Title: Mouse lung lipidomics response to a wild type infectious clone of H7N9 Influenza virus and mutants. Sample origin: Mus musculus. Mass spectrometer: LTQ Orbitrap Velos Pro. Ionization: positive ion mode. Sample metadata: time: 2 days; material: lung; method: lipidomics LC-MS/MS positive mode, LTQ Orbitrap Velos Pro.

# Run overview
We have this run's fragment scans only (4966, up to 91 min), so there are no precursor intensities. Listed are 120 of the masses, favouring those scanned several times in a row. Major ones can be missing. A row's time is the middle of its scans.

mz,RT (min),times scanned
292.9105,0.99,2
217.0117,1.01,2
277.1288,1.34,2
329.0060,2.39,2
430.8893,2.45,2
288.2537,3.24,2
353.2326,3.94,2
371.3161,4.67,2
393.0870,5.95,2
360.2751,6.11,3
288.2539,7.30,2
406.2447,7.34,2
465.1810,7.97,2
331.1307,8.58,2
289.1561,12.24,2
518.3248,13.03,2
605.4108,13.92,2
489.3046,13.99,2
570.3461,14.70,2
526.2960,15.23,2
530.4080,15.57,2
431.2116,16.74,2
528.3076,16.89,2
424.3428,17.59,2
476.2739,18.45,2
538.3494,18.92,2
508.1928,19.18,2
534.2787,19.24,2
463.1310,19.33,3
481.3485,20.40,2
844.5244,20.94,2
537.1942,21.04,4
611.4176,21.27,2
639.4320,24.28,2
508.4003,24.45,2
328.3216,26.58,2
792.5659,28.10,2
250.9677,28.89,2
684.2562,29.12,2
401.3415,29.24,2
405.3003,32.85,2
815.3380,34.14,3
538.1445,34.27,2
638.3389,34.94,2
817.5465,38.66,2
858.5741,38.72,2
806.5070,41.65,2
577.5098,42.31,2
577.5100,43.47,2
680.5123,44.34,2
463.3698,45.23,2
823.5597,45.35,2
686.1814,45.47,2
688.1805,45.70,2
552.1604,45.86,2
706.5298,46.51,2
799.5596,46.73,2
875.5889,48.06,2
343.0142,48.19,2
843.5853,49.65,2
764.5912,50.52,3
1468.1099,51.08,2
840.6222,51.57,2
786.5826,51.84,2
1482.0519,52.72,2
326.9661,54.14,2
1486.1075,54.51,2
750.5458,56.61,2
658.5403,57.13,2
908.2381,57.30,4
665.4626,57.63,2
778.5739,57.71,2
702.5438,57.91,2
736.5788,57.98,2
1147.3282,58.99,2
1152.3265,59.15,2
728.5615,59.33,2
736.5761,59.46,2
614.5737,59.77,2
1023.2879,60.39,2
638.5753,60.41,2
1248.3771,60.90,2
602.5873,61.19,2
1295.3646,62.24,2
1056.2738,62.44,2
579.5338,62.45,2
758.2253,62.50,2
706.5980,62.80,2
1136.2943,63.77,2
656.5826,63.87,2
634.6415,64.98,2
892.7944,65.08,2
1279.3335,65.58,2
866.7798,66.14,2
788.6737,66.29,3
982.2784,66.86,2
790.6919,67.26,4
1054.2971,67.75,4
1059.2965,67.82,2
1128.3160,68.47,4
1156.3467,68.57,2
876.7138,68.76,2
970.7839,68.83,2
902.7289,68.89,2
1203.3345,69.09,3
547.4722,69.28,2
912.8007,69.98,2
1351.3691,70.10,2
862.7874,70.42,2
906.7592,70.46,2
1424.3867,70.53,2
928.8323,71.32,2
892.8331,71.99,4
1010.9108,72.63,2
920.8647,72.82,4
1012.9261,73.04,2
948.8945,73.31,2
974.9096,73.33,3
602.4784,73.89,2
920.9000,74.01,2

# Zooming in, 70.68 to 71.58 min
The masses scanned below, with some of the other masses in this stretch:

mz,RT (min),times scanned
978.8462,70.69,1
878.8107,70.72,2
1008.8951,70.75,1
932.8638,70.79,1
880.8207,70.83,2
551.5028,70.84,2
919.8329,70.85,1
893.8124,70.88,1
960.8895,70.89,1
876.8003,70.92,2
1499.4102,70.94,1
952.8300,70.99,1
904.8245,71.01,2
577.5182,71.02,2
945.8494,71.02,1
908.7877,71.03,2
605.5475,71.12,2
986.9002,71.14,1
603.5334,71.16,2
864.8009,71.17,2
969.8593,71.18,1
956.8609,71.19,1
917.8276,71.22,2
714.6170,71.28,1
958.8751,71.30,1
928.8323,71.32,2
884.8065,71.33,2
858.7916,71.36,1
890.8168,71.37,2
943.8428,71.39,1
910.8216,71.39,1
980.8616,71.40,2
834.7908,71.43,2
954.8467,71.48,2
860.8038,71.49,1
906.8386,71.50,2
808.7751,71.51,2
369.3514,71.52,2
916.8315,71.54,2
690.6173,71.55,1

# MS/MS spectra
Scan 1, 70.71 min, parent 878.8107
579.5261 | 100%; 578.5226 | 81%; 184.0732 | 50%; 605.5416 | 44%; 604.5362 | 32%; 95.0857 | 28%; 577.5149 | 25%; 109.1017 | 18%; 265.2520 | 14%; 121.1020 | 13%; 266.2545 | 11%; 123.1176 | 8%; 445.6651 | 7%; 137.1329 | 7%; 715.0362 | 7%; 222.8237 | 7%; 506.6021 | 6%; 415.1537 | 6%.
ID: Fragments with one fitting formula: 137.1329 C10H17+, 123.1176 C9H15+, 121.1020 C9H13+, 109.1017 C8H13+, 95.0857 C7H11+.

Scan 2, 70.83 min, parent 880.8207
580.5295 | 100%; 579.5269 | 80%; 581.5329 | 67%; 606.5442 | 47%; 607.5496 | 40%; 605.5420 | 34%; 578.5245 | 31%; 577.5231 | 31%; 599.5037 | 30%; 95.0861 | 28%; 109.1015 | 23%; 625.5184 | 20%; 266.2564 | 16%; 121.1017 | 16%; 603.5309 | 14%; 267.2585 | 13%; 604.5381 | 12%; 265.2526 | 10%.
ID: Fragments with one fitting formula: 121.1017 C9H13+, 109.1015 C8H13+, 95.0861 C7H11+.

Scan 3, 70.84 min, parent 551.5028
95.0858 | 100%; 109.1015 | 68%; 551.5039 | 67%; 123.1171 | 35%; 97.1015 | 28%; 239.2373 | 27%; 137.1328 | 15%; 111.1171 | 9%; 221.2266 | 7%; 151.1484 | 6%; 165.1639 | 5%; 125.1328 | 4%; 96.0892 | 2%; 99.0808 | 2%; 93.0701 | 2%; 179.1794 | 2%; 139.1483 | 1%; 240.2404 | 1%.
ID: Composition C35H67O4+; not identified further. Confidence 1.00.
Peak assignments: 95.0858 C7H11+ | 97.1015 C7H13+ | 109.1015 C8H13+ | 111.1171 C8H15+ | 123.1171 C9H15+ | 137.1328 C10H17+ | 151.1484 C11H19+ | 165.1639 C12H21+ | 221.2266 C16H29+ | 239.2373 C16H31O+ | 551.5039 C35H67O4+ (precursor)

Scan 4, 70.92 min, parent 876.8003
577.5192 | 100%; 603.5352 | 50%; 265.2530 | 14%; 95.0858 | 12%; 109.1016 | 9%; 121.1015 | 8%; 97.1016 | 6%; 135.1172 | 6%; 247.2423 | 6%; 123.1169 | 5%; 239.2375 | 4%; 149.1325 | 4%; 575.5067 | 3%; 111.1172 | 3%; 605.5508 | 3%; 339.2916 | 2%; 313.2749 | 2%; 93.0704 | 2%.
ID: triacylglycerol; TG 52:2; C55H102O6; [M+NH4]+.
Peak assignments: 95.0858 C7H11+ | 97.1016 C7H13+ | 109.1016 C8H13+ | 121.1015 C9H13+ | 123.1169 C9H15+ | 135.1172 C10H15+ | 149.1325 C11H17+ | 239.2375 C16H31O+ | 247.2423 C18H31+ | 265.2530 C18H33O+ | 577.5192 C37H69O4+ | 603.5352 C39H71O4+

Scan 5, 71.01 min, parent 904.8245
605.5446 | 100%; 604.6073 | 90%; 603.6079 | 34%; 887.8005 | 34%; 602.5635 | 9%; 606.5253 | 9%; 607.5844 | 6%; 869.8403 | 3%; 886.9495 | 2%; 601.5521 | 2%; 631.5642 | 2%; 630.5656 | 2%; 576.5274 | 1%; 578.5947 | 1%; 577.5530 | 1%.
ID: Best ion formula, uncertain: C57H108NO6+. The selected precursor is its M+2 isotope peak.

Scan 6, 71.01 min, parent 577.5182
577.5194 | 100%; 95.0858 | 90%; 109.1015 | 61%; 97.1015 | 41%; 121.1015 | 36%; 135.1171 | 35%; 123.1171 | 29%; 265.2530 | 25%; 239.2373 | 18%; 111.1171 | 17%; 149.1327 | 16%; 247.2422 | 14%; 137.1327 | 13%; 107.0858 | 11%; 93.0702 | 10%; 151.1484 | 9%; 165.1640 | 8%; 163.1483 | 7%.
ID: Composition C37H69O4+; not identified further. Confidence 1.00. Likely class: Glycerolipids.
Peak assignments: 93.0702 C7H9+ | 95.0858 C7H11+ | 97.1015 C7H13+ | 107.0858 C8H11+ | 109.1015 C8H13+ | 111.1171 C8H15+ | 121.1015 C9H13+ | 123.1171 C9H15+ | 135.1171 C10H15+ | 137.1327 C10H17+ | 149.1327 C11H17+ | 151.1484 C11H19+ | 163.1483 C12H19+ | 165.1640 C12H21+ | 239.2373 C16H31O+ | 247.2422 C18H31+ | 265.2530 C18H33O+ | 577.5194 C37H69O4+ (precursor)

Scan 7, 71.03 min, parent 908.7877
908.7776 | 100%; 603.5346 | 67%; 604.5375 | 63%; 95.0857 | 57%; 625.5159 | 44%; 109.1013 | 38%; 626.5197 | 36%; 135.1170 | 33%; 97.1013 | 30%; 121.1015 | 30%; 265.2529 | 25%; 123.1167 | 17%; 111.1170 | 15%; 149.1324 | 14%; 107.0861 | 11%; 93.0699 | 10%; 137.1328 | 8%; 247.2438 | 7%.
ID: Fragments with one fitting formula: 149.1324 C11H17+, 137.1328 C10H17+, 135.1170 C10H15+, 123.1167 C9H15+, 121.1015 C9H13+, 111.1170 C8H15+, 109.1013 C8H13+, 107.0861 C8H11+, 97.1013 C7H13+, 95.0857 C7H11+, 93.0699 C7H9+.

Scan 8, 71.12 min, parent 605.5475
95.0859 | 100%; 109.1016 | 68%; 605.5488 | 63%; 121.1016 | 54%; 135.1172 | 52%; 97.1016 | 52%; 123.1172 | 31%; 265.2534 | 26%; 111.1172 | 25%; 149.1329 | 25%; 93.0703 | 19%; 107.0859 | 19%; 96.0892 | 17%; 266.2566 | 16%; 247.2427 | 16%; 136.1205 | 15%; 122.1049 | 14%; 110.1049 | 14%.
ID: C39H73O4+; most likely C39H74O5 as [M+H-H2O]+. No structure assigned. Confidence 0.92.
Peak assignments: 93.0703 C7H9+ | 95.0859 C7H11+ | 97.1016 C7H13+ | 107.0859 C8H11+ | 109.1016 C8H13+ | 111.1172 C8H15+ | 121.1016 C9H13+ | 123.1172 C9H15+ | 135.1172 C10H15+ | 149.1329 C11H17+ | 247.2427 C18H31+ | 265.2534 C18H33O+ | 605.5488 C39H73O4+ (precursor)

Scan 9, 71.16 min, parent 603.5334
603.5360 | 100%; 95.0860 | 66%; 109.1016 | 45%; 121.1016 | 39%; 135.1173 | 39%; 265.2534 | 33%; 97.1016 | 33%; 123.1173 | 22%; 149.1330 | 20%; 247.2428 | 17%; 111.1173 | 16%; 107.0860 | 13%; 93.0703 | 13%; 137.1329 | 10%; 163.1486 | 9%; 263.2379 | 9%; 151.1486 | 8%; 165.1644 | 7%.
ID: Composition C39H71O4+; not identified further. Confidence 1.00.
Peak assignments: 93.0703 C7H9+ | 95.0860 C7H11+ | 97.1016 C7H13+ | 107.0860 C8H11+ | 109.1016 C8H13+ | 111.1173 C8H15+ | 121.1016 C9H13+ | 123.1173 C9H15+ | 135.1173 C10H15+ | 137.1329 C10H17+ | 149.1330 C11H17+ | 151.1486 C11H19+ | 163.1486 C12H19+ | 165.1644 C12H21+ | 247.2428 C18H31+ | 263.2379 C18H31O+ | 265.2534 C18H33O+ | 603.5360 C39H71O4+ (precursor)

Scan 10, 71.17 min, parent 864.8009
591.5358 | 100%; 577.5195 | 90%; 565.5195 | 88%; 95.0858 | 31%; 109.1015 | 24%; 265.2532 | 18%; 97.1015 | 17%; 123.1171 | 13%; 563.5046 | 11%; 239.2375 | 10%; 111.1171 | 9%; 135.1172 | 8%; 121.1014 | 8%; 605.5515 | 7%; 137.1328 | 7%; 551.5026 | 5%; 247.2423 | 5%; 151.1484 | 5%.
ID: [M+NH4]+ of TG 51:1, C54H102O6 (rule-based lipid annotation).
Peak assignments: 95.0858 C7H11+ | 97.1015 C7H13+ | 109.1015 C8H13+ | 111.1171 C8H15+ | 121.1014 C9H13+ | 123.1171 C9H15+ | 135.1172 C10H15+ | 137.1328 C10H17+ | 151.1484 C11H19+ | 239.2375 C16H31O+ | 247.2423 C18H31+ | 265.2532 C18H33O+ | 551.5026 C35H67O4+ | 563.5046 C36H67O4+ | 565.5195 C36H69O4+ | 577.5195 C37H69O4+ | 591.5358 C38H71O4+ | 605.5515 C39H73O4+

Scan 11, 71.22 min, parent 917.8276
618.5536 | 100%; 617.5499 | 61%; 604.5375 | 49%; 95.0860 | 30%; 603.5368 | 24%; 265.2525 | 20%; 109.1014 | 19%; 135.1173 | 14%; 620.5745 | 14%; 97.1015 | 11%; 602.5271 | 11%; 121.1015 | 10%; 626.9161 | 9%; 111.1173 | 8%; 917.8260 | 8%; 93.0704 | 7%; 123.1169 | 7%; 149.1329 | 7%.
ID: Best ion formula, uncertain: C57H109N2O6+. Another ion of the same compound would help confirm this. Confidence 0.67.
Peak assignments: 93.0704 C7H9+ | 95.0860 C7H11+ | 97.1015 C7H13+ | 109.1014 C8H13+ | 111.1173 C8H15+ | 121.1015 C9H13+ | 123.1169 C9H15+ | 135.1173 C10H15+ | 149.1329 C11H17+ | 265.2525 C18H33O+ | 602.5271 C39H70O4+• | 603.5368 C39H71O4+ | 917.8260 C57H109N2O6+ (precursor)

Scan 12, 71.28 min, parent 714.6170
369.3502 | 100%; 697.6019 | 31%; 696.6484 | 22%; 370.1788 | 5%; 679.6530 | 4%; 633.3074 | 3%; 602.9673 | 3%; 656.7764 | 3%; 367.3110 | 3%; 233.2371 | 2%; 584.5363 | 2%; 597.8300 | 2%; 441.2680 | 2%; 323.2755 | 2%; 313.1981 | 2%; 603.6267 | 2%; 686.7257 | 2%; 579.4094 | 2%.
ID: Fragments are those of a cholesteryl ester. Mass fits CE 22:6, C49H76O2, as [M+NH4]+. Double-bond position and branching are not determined.

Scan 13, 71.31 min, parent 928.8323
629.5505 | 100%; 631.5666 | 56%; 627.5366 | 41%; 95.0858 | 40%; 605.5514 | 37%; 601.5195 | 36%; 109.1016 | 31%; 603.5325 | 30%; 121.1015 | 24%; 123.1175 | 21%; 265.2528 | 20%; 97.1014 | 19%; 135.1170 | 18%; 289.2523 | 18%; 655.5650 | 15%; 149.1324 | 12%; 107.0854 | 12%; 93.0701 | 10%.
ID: Lipid: TG 56:4 (C59H106O6, [M+NH4]+). Only the total of carbons and double bonds is known.
Peak assignments: 93.0701 C7H9+ | 95.0858 C7H11+ | 97.1014 C7H13+ | 107.0854 C8H11+ | 109.1016 C8H13+ | 121.1015 C9H13+ | 123.1175 C9H15+ | 135.1170 C10H15+ | 149.1324 C11H17+ | 265.2528 C18H33O+ | 289.2523 C20H33O+ | 601.5195 C39H69O4+ | 605.5514 C39H73O4+ | 627.5366 C41H71O4+ | 629.5505 C41H73O4+ | 631.5666 C41H75O4+ | 655.5650 C43H75O4+

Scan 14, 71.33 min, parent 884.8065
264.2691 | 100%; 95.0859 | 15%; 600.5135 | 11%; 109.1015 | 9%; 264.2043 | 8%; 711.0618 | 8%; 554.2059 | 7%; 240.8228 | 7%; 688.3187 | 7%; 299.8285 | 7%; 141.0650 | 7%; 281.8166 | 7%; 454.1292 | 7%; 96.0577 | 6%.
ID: C57H106NO5+; most likely C57H105NO5 as [M+H]+. No structure assigned. Confidence 0.73.
Peak assignments: 95.0859 C7H11+ | 109.1015 C8H13+ | 264.2691 C18H34N+ | 600.5135 C39H68O4+•
Structure candidates for C57H105NO5 [M+H]+, most likely first: CCCCCCC=CCC=CCCCCCCCCCC(=O)OCCCCCCC=CCCCCCCCCCC(=O)NC(CO)C(O)C=CCCCCCCCCCCCCC (10%) | CCCCC=CCC=CCCCCCCCC(=O)OCCCCCCCCCCC=CCCCCCCCCCC(=O)NC(CO)C(O)C=CCCCCCCCCCCCCC (7%) | CCCCCCCCCC=CCCCCCCCC(=O)OCCCCCC=CCC=CCCCCCCCCCC(=O)NC(CO)C(O)C=CCCCCCCCCCCCCC (6%) | CCCCCC=CCC=CCCCCCCCCCC(=O)OCCCCCCCCCC=CCCCCCCCC(=O)NC(CO)C(O)C=CCCCCCCCCCCCCC (6%) | CCCCCCC=CCC=CCCCCCCCC(=O)OCCCCCCCCC=CCCCCCCCCCC(=O)NC(CO)C(O)C=CCCCCCCCCCCCCC (5%) | none of these (66%)

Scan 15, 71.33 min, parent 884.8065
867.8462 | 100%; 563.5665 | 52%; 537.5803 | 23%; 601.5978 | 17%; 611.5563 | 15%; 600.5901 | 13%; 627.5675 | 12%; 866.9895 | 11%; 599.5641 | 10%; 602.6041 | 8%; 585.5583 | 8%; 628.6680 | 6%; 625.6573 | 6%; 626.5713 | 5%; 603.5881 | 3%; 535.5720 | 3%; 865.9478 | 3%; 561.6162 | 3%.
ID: Best ion formula, uncertain: C57H106NO5+. This scan alone may not settle the call.

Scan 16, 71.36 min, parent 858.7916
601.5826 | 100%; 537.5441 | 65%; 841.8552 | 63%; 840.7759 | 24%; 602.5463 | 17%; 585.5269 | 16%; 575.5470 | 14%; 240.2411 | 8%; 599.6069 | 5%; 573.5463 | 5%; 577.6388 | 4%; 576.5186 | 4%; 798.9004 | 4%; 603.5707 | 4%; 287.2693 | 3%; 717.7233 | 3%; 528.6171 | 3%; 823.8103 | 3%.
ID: Best ion formula, uncertain: C55H104NO5+.

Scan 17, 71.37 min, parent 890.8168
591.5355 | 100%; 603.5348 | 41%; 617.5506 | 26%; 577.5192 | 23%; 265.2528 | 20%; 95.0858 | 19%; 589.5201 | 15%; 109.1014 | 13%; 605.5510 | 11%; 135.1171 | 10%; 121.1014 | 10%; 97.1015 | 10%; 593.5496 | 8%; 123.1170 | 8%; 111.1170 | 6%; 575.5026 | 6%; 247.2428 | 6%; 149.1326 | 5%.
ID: [M+NH4]+ of TG 53:2, C56H104O6 (rule-based lipid annotation). Only the total of carbons and double bonds is known.
Peak assignments: 95.0858 C7H11+ | 97.1015 C7H13+ | 109.1014 C8H13+ | 111.1170 C8H15+ | 121.1014 C9H13+ | 123.1170 C9H15+ | 135.1171 C10H15+ | 149.1326 C11H17+ | 247.2428 C18H31+ | 265.2528 C18H33O+ | 575.5026 C37H67O4+ | 577.5192 C37H69O4+ | 589.5201 C38H69O4+ | 591.5355 C38H71O4+ | 593.5496 C38H73O4+ | 603.5348 C39H71O4+ | 605.5510 C39H73O4+ | 617.5506 C40H73O4+

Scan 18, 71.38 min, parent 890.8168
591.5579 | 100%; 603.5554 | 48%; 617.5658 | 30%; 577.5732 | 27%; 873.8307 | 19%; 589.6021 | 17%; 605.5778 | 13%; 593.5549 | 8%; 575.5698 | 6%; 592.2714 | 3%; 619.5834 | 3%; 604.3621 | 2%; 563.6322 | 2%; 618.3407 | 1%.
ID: Best ion formula, uncertain: C56H108NO6+. Confidence 0.51.
Peak assignments: 603.5554 C36H75O6+

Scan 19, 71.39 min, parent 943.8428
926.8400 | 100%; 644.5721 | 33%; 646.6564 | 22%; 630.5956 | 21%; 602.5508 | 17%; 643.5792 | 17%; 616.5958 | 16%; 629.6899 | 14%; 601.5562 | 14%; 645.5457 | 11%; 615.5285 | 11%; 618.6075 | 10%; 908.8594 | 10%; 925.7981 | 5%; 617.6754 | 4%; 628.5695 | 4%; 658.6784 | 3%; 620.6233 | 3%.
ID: Best ion formula, uncertain: C59H111N2O6+. Another ion of the same compound would help confirm this. Confidence 0.65.
Peak assignments: 601.5562 C40H73O3+ | 602.5508 C39H72NO3+ | 630.5956 C42H78O3+• | 643.5792 C41H75N2O3+ | 645.5457 C41H73O5+ | 926.8400 C59H110N2O5+•

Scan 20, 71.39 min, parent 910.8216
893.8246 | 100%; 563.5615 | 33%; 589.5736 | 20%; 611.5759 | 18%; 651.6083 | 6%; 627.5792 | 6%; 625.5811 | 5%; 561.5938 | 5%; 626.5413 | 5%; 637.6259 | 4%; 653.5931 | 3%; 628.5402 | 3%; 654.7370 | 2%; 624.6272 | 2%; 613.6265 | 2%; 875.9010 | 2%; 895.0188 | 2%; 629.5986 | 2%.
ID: Composition C59H108NO5+; not identified further. This scan alone may not settle the call. Confidence 0.98.
Peak assignments: 589.5736 C43H73+ | 611.5759 C42H75O2+ | 651.6083 C45H79O2+ | 893.8246 C59H107NO4+•

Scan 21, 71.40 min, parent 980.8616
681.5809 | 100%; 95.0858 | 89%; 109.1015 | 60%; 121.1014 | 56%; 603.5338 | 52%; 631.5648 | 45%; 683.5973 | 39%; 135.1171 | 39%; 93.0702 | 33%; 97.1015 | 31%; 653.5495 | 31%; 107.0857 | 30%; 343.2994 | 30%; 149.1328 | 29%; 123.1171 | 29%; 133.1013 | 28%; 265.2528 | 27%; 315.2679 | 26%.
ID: Level 3: TG 60:6 | C63H110O6 | [M+NH4]+.
Peak assignments: 93.0702 C7H9+ | 95.0858 C7H11+ | 97.1015 C7H13+ | 107.0857 C8H11+ | 109.1015 C8H13+ | 121.1014 C9H13+ | 123.1171 C9H15+ | 133.1013 C10H13+ | 135.1171 C10H15+ | 149.1328 C11H17+ | 265.2528 C18H33O+ | 315.2679 C22H35O+ | 343.2994 C24H39O+ | 603.5338 C39H71O4+ | 631.5648 C41H75O4+ | 653.5495 C43H73O4+ | 681.5809 C45H77O4+ | 683.5973 C45H79O4+

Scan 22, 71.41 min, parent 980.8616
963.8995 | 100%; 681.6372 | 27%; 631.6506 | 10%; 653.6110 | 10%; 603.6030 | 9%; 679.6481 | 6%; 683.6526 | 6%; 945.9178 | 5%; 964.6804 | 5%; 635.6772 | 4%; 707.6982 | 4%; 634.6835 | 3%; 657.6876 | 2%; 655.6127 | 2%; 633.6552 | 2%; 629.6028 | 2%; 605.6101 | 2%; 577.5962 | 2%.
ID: Best ion formula, uncertain: C63H114NO6+. This scan alone may not settle the call. Some main peaks are unassigned, so the spectrum may be mixed.

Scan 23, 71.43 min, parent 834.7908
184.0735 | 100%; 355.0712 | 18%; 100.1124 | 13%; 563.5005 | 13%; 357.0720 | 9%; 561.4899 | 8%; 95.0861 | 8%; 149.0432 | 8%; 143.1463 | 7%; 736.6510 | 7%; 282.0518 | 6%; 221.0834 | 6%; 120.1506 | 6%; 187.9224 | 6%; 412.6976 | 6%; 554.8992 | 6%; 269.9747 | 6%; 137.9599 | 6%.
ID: Fragments with one fitting formula: 100.1124 C6H14N+, 95.0861 C7H11+.

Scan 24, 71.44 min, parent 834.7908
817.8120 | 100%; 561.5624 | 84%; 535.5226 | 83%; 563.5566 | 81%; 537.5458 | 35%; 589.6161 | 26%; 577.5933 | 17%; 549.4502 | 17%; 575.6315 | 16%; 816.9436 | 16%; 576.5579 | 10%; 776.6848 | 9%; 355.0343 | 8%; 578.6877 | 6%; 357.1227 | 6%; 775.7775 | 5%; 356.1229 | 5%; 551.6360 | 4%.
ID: Best ion formula, uncertain: C53H104NO5+.

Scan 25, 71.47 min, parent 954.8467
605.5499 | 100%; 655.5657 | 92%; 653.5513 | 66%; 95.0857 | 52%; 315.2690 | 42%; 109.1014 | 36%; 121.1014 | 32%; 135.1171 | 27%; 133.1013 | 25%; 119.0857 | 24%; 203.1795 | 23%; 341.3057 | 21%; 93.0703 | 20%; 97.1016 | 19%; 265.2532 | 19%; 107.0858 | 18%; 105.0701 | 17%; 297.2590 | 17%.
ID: triacylglycerol; TG 58:5; C61H108O6; [M+NH4]+. Sum composition; the individual chains are not resolved.
Peak assignments: 93.0703 C7H9+ | 95.0857 C7H11+ | 97.1016 C7H13+ | 105.0701 C8H9+ | 107.0858 C8H11+ | 109.1014 C8H13+ | 119.0857 C9H11+ | 121.1014 C9H13+ | 133.1013 C10H13+ | 135.1171 C10H15+ | 203.1795 C15H23+ | 265.2532 C18H33O+ | 297.2590 C22H33+ | 315.2690 C22H35O+ | 341.3057 C21H41O3+ | 605.5499 C39H73O4+ | 653.5513 C43H73O4+ | 655.5657 C43H75O4+

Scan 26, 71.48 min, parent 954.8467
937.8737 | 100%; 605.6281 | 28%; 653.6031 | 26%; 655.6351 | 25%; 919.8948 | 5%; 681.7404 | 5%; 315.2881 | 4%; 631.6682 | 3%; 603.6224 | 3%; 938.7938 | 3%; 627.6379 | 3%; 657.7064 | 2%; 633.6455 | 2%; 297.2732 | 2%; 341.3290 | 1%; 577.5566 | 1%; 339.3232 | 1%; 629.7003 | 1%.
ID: Best ion formula, uncertain: C61H112NO6+. This scan alone may not settle the call. Some main peaks are unassigned, so the spectrum may be mixed.

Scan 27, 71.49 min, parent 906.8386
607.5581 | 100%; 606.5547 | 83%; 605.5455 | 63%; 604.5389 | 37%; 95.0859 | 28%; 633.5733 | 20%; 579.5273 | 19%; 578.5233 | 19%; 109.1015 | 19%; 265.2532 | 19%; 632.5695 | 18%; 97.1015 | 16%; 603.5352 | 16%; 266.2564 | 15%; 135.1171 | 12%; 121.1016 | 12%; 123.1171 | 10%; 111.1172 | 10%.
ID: Best ion formula, uncertain: C57H110NO6+. The selected precursor is its M+2 isotope peak.

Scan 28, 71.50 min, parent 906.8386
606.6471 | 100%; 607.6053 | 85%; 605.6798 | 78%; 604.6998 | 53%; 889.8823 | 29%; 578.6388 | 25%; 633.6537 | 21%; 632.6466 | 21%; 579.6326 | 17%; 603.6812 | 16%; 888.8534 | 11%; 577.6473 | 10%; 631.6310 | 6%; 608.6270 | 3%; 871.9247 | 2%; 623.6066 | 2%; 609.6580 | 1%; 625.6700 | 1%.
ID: Best ion formula, uncertain: C57H110NO6+. The selected precursor is its M+2 isotope peak.

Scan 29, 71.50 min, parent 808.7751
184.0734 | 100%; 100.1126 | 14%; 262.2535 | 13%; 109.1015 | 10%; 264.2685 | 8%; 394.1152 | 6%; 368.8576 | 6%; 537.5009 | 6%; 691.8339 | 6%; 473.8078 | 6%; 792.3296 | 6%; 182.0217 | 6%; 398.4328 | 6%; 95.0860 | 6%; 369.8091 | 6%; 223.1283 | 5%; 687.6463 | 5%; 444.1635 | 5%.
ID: Fragments with one fitting formula: 109.1015 C8H13+, 100.1126 C6H14N+, 95.0860 C7H11+.

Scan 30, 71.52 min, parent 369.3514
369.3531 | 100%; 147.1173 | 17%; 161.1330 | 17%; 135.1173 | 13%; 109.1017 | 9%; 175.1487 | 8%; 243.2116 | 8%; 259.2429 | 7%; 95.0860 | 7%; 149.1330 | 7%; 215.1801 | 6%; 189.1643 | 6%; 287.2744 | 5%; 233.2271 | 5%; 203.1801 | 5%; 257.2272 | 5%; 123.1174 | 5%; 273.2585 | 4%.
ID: Composition C27H45+; not identified further. Confidence 1.00. Likely class: Steroids and steroid derivatives.
Peak assignments: 95.0860 C7H11+ | 109.1017 C8H13+ | 123.1174 C9H15+ | 135.1173 C10H15+ | 147.1173 C11H15+ | 149.1330 C11H17+ | 161.1330 C12H17+ | 175.1487 C13H19+ | 189.1643 C14H21+ | 203.1801 C15H23+ | 215.1801 C16H23+ | 233.2271 C17H29+ | 243.2116 C18H27+ | 257.2272 C19H29+ | 259.2429 C19H31+ | 273.2585 C20H33+ | 287.2744 C21H35+ | 369.3531 C27H45+ (precursor)

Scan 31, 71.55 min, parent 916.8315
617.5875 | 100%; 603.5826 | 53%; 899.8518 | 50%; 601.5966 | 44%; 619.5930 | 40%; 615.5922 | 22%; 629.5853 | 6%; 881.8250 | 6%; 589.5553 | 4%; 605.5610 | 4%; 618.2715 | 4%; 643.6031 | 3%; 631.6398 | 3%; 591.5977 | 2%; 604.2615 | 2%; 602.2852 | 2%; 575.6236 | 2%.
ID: Best ion formula, uncertain: C58H110NO6+. Confidence 0.63.
Peak assignments: 589.5553 C39H73O3+ | 615.5922 C38H79O5+ | 617.5875 C41H77O3+ | 629.5853 C42H77O3+

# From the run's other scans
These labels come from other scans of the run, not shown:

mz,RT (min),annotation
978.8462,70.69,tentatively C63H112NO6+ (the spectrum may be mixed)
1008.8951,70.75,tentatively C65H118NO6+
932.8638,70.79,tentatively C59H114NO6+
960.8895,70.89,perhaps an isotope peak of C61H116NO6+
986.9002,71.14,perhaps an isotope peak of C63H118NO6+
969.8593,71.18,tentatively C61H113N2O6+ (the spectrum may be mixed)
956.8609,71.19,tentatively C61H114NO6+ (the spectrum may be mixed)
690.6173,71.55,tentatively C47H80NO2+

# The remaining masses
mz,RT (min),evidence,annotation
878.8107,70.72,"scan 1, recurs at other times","not assigned (perhaps background, or a peak's tail)"
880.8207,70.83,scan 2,not assigned
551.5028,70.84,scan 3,C35H67O4+
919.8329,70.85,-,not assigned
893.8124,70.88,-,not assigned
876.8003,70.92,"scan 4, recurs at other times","TG 52:2, C55H102O6 [M+NH4]+ (perhaps background, or a peak's tail)"
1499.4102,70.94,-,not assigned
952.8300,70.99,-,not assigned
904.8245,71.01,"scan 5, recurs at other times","perhaps an isotope peak of C57H108NO6+ (perhaps background, or a peak's tail)"
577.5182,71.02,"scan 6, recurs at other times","C37H69O4+ (perhaps background, or a peak's tail)"
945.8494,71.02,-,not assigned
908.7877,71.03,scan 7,not assigned
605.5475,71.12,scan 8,probably C39H74O5 [M+H-H2O]+
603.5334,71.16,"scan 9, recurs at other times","C39H71O4+ (perhaps background, or a peak's tail)"
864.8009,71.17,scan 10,"TG 51:1, C54H102O6 [M+NH4]+"
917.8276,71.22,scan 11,tentatively C57H109N2O6+
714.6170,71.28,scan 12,"CE 22:6, C49H76O2 [M+NH4]+"
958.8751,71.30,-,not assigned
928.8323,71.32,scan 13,"TG 56:4, C59H106O6 [M+NH4]+"
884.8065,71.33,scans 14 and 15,probably C57H105NO5 [M+H]+
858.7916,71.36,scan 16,tentatively C55H104NO5+
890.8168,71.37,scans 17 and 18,"TG 53:2, C56H104O6 [M+NH4]+"
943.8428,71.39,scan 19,tentatively C59H111N2O6+
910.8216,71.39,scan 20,probably C59H108NO5+
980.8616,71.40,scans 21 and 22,"TG 60:6, C63H110O6 [M+NH4]+"
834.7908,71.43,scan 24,tentatively C53H104NO5+
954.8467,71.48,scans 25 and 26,"TG 58:5, C61H108O6 [M+NH4]+"
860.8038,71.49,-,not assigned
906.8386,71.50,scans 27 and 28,perhaps an isotope peak of C57H110NO6+
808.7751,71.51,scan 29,not assigned
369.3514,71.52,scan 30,C27H45+
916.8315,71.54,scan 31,tentatively C58H110NO6+